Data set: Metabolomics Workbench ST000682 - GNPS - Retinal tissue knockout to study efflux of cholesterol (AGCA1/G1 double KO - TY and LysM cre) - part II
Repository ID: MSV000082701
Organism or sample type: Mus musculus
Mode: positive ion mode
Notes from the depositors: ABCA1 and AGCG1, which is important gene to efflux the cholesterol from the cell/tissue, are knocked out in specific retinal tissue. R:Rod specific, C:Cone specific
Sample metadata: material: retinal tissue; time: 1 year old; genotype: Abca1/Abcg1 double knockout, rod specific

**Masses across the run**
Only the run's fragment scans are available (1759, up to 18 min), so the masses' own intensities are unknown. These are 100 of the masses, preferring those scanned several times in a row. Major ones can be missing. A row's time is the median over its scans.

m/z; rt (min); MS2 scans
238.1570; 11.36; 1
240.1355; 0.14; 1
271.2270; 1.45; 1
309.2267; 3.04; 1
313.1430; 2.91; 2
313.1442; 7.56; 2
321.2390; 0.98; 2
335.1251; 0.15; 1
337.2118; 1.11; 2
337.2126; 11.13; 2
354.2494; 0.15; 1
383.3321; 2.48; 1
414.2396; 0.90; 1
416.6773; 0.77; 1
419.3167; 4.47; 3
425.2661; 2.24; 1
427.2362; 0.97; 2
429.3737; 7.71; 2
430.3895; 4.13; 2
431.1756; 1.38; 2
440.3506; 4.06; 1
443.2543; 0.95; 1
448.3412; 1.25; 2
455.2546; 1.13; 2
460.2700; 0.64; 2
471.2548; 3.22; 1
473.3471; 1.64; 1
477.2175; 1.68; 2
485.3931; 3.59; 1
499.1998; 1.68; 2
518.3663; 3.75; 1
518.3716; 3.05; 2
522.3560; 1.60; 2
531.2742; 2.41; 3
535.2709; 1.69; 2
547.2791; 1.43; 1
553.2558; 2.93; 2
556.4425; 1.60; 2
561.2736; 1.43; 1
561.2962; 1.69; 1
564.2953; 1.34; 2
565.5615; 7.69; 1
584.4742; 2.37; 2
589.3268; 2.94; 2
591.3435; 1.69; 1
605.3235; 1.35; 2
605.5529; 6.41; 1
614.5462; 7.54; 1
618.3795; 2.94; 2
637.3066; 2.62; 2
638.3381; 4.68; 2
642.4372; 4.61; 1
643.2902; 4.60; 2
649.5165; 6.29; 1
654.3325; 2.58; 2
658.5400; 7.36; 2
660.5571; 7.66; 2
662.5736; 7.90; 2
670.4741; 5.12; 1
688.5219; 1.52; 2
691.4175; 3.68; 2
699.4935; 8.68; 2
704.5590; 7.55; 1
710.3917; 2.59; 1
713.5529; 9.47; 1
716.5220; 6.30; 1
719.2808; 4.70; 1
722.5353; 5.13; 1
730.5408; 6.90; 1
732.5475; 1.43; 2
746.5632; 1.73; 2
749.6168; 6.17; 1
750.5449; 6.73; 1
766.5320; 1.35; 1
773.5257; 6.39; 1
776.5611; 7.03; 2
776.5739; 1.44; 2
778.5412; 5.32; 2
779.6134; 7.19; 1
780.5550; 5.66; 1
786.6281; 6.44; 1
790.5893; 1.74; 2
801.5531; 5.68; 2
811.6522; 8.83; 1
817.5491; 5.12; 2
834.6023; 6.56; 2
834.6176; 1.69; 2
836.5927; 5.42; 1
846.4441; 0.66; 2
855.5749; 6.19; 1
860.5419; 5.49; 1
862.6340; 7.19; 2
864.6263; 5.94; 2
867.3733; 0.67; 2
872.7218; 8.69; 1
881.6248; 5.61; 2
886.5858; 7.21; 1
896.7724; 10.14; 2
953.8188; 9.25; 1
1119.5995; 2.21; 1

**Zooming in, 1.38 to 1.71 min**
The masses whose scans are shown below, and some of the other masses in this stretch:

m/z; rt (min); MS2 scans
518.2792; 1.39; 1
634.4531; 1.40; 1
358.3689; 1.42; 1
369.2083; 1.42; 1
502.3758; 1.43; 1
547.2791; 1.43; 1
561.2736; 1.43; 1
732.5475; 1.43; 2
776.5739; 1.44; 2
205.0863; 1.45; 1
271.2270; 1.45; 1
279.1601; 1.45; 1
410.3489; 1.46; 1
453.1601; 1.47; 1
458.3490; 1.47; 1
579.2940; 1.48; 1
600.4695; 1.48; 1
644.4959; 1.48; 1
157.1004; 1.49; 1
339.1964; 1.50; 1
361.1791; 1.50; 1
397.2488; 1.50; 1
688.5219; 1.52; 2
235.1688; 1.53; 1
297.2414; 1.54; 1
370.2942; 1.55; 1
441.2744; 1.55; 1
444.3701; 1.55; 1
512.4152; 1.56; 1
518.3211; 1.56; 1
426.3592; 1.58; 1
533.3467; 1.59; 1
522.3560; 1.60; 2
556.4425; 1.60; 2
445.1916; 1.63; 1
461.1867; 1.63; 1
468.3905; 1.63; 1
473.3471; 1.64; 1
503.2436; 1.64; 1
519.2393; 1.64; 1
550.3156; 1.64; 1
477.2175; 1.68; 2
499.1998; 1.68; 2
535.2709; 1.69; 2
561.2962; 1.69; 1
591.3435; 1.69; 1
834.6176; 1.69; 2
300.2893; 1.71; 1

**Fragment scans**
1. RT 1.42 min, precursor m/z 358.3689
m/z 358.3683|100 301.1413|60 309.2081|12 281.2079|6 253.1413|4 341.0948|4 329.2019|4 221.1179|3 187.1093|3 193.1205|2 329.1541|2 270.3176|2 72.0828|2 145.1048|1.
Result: Composition C22H48NO2+; not identified further. May be an in-source fragment.

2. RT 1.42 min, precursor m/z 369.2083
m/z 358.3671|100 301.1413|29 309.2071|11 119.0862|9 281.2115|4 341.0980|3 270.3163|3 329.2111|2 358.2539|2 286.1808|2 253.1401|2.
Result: Ion formula probably C23H29O4+. A better scan would help confirm this. Much of the strong signal is not assigned to this ion.

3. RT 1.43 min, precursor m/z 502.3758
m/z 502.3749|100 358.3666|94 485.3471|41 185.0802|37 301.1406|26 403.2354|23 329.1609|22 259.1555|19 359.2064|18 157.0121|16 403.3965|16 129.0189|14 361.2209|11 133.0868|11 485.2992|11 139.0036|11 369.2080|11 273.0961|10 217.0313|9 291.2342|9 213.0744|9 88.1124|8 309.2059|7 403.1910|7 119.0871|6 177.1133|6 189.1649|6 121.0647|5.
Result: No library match. Formula: undetermined. Fragments with one fitting formula: 133.0868 C6H13O3+, 129.0189 C5H5O4+, 88.1124 C5H14N+.

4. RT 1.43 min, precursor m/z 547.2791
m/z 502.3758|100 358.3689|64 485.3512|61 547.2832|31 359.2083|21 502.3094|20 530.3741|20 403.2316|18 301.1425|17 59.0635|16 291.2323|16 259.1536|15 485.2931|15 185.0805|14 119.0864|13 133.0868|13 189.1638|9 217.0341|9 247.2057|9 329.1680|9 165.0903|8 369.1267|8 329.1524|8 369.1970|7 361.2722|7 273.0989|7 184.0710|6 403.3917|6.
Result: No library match. Formula: undetermined. Fragments with one fitting formula: 133.0868 C6H13O3+, 119.0864 C9H11+.

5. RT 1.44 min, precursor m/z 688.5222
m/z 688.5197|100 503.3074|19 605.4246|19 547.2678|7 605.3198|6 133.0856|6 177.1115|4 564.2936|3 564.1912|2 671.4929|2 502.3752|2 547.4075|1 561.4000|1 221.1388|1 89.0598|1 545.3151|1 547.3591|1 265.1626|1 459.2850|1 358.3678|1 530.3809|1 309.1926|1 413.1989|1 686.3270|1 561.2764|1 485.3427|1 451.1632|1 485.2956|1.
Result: C34H74NO12+; most likely C34H70O12 as [M+NH4]+. No structure assigned.

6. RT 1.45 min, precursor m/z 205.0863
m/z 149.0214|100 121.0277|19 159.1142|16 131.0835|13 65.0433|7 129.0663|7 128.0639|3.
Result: Composition C12H13O3+; not identified further. A better scan would help confirm this. Much of the strong signal is not assigned to this ion.

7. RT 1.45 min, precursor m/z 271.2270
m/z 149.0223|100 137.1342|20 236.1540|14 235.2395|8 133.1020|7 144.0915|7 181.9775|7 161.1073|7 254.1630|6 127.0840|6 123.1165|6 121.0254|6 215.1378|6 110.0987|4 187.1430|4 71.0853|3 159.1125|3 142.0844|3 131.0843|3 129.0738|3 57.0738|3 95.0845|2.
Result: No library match. Formula: undetermined. Fragments with one fitting formula: 123.1165 C9H15+.

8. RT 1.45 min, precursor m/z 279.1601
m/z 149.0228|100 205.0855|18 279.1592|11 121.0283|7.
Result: Tentatively Dibutyl phthalate, CCCCOC(=O)c1ccccc1C(=O)OCCCC or a related isomer (C16H22O4, [M+H]+). Class: Benzene and substituted derivatives.
Peak formulas, by exact mass: 279.1592 C16H23O4+ (precursor) | 205.0855 C12H13O3+ (loss of C4H10O) | 149.0228 C8H5O3+ | 121.0283 C7H5O2+
Ranked candidates for C16H22O4 [M+H]+: Dibutyl phthalate, CCCCOC(=O)c1ccccc1C(=O)OCCCC: 0.41 | Octyl hydrogen phthalate, CCCCCCCCOC(=O)c1ccccc1C(=O)O: 0.11 | Butyl isobutyl phthalate, CCCCOC(=O)c1ccccc1C(=O)OCC(C)C: 0.08 | Diisobutyl phthalate, CC(C)COC(=O)c1ccccc1C(=O)OCC(C)C: 0.06 | none of these: 0.34

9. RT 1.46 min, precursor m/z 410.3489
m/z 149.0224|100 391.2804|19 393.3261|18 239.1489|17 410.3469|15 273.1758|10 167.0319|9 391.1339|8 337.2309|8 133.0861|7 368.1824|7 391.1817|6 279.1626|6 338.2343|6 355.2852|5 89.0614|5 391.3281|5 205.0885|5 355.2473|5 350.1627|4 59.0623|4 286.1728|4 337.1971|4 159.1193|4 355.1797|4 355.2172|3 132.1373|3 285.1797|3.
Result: Ion formula probably C21H48NO6+. A better scan would help confirm this.

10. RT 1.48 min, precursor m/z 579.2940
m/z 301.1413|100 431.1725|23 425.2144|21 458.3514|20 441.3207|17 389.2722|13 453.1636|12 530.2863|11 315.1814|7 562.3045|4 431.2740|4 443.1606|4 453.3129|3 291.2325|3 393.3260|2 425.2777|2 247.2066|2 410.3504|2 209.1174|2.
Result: Ion formula probably C32H44NaO8+.
Peak formulas, by exact mass: 431.1725 C23H27O8+ | 425.2144 C20H34NaO8+ | 315.1814 C16H27O6+ | 301.1413 C16H22NaO4+

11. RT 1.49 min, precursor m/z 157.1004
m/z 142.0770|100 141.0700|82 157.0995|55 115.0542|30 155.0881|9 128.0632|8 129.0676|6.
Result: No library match. Formula: undetermined. Losses from the precursor: C3H6 to 115.0542. Fragments with one fitting formula: 141.0700 C11H9+, 115.0542 C9H7+.

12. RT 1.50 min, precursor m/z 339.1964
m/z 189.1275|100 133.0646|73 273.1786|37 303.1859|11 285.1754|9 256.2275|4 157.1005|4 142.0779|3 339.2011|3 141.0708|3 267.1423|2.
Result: Ion formula probably C22H27O3+. A better scan would help confirm this.
Peak formulas, by exact mass: 189.1275 C13H17O+ | 133.0646 C9H9O+

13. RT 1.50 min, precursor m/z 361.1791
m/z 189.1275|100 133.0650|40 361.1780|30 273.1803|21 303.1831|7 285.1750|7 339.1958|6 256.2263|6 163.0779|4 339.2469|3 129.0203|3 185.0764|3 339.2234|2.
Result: Ion formula probably C22H26NaO3+. Another ion of the same compound would help confirm this.
Peak formulas, by exact mass: 361.1780 C22H26NaO3+ (precursor) | 189.1275 C13H17O+ | 133.0650 C9H9O+

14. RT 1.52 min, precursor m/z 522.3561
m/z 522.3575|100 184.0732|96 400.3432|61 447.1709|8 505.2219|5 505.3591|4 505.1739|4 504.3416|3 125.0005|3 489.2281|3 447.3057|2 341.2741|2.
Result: Composition C26H53NO7P+; not identified further.
Peak formulas, by exact mass: 522.3575 C26H53NO7P+ (precursor) | 400.3432 C23H46NO4+ | 184.0732 C5H15NO4P+

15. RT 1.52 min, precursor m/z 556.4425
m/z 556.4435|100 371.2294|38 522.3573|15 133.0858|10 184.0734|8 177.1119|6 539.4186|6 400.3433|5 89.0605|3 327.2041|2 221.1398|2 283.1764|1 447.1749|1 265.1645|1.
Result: Tentatively Octaethylene glycol monododecyl ether, CCCCCCCCCCCCOCCOCCOCCOCCOCCOCCOCCOCCO or a related isomer (C28H58O9, [M+NH4]+).
Peak formulas, by exact mass: 556.4435 C28H62NO9+ (precursor) | 539.4186 C28H59O9+ (loss of NH3) | 371.2294 C16H35O9+ | 221.1398 C10H21O5+ | 177.1119 C8H17O4+ | 133.0858 C6H13O3+ | 89.0605 C4H9O2+

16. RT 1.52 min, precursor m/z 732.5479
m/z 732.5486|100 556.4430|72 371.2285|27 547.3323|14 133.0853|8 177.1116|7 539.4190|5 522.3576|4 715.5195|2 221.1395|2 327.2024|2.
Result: Ion formula probably C36H78NO13+.

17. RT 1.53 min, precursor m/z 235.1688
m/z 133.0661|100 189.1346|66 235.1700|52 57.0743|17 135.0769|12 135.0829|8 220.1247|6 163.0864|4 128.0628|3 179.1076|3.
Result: C15H23O2+; most likely C15H22O2 as [M+H]+. No structure assigned. A better scan would help confirm this.
Peak formulas, by exact mass: 235.1700 C15H23O2+ (precursor) | 133.0661 C9H9O+
Ranked candidates for C15H22O2 [M+H]+: 3,5-Ditert-butyl-4-hydroxybenzaldehyde, CC(C)(C)c1cc(C=O)cc(C(C)(C)C)c1O: 0.41 | 3,5-Di-tert-butylsalicylaldehyde, CC(C)(C)c1cc(C=O)c(O)c(C(C)(C)C)c1: 0.09 | none of these: 0.50

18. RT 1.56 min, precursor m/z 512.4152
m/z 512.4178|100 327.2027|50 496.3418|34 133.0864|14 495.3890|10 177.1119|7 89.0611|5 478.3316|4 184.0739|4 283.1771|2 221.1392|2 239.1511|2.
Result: C26H58NO8+; most likely C26H54O8 as [M+NH4]+. No structure assigned.
Peak formulas, by exact mass: 512.4178 C26H58NO8+ (precursor) | 495.3890 C26H55O8+ (loss of NH3) | 327.2027 C14H31O8+ | 283.1771 C12H27O7+ | 177.1119 C8H17O4+ | 133.0864 C6H13O3+
Ranked candidates for C26H54O8 [M+NH4]+: Dodecylheptaglycol, CCCCCCCCCCCCOCCOCCOCCOCCOCCOCCOCCO: 0.24 | CCCCCCCCCCC(C)OCCOCCOCCOCCOCCOCCOCCO (in silico): 0.04 | CCCCCCCC(CCCC)OCCOCCOCCOCCOCCOCCOCCO: 0.04 | none of these: 0.68

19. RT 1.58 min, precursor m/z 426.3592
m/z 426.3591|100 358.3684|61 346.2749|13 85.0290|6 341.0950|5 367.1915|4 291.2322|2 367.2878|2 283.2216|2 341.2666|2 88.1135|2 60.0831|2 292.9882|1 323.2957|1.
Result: Ion formula probably C25H48NO4+. Class: Fatty Acyls.
Peak formulas, by exact mass: 426.3591 C25H48NO4+ (precursor) | 346.2749 C22H36NO2+ | 85.0290 C4H5O2+

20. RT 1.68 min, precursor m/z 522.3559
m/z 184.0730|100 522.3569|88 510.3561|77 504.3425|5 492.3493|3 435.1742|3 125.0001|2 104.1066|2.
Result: Lipid: LPC 18:1 (C26H52NO7P, [M+H]+).
Peak formulas, by exact mass: 522.3569 C26H53NO7P+ (precursor) | 184.0730 C5H15NO4P+

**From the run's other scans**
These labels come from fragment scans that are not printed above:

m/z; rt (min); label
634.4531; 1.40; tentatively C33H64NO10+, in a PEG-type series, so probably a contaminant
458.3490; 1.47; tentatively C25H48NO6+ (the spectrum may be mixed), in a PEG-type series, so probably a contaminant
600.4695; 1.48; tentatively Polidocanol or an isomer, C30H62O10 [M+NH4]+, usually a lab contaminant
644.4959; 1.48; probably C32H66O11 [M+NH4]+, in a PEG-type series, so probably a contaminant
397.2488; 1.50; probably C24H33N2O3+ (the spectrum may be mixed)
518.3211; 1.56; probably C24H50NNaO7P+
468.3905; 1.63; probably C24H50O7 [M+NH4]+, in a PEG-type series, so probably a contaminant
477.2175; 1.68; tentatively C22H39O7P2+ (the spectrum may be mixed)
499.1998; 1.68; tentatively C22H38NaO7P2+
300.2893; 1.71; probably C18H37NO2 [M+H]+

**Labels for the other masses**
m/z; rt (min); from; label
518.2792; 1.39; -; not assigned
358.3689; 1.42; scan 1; probably C22H48NO2+
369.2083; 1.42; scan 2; tentatively C23H29O4+ (the spectrum may be mixed)
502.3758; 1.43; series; probably an ethoxylated polymer, one of a series 44.026 Da apart in neutral mass
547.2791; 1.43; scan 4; not assigned
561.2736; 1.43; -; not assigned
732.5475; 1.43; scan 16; tentatively C36H78NO13+, in a PEG-type series, so probably a contaminant
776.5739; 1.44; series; probably an ethoxylated polymer, one of a series 44.026 Da apart in neutral mass
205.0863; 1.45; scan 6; probably C12H13O3+ (the spectrum may be mixed)
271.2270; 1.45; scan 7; not assigned
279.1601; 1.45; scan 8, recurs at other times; tentatively Dibutyl phthalate or an isomer, C16H22O4 [M+H]+, usually a lab contaminant (perhaps background, or a peak's tail)
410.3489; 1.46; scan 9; tentatively C21H48NO6+
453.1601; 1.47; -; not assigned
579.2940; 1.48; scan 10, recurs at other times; tentatively C32H44NaO8+ (perhaps background, or a peak's tail)
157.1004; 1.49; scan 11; not assigned
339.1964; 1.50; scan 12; tentatively C22H27O3+
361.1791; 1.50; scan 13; tentatively C22H26NaO3+
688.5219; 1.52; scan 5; probably C34H70O12 [M+NH4]+, in a PEG-type series, so probably a contaminant
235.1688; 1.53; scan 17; probably C15H22O2 [M+H]+
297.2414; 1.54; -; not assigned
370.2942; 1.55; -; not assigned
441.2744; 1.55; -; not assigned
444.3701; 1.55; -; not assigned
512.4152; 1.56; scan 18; probably C26H54O8 [M+NH4]+, in a PEG-type series, so probably a contaminant
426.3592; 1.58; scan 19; tentatively C25H48NO4+
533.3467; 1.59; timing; probably [M+K]+ of the molecule that gives 512.4152 (C26H54O8), in a PEG-type series, so probably a contaminant
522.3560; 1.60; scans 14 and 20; LPC 18:1, C26H52NO7P [M+H]+
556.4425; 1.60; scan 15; tentatively Octaethylene glycol monododecyl ether or an isomer, C28H58O9 [M+NH4]+, usually a lab contaminant
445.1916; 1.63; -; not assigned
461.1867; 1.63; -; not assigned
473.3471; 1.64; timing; probably [M+Na]+ of the molecule that gives 468.3905 (C24H50O7), in a PEG-type series, so probably a contaminant
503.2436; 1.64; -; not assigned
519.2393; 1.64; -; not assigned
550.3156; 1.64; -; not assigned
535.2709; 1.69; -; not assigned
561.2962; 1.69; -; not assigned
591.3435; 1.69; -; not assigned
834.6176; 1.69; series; probably an ethoxylated polymer, one of a series 44.026 Da apart in neutral mass

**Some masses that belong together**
- At 1.56 min, 2 masses probably come from one molecule, C26H54O8, in a PEG-type series, so probably a contaminant: 512.4152 [M+NH4]+ and 533.3467 [M+K]+.
- At 1.63 min, 2 masses probably come from one molecule, C24H50O7, in a PEG-type series, so probably a contaminant: 468.3905 [M+NH4]+ and 473.3471 [M+Na]+.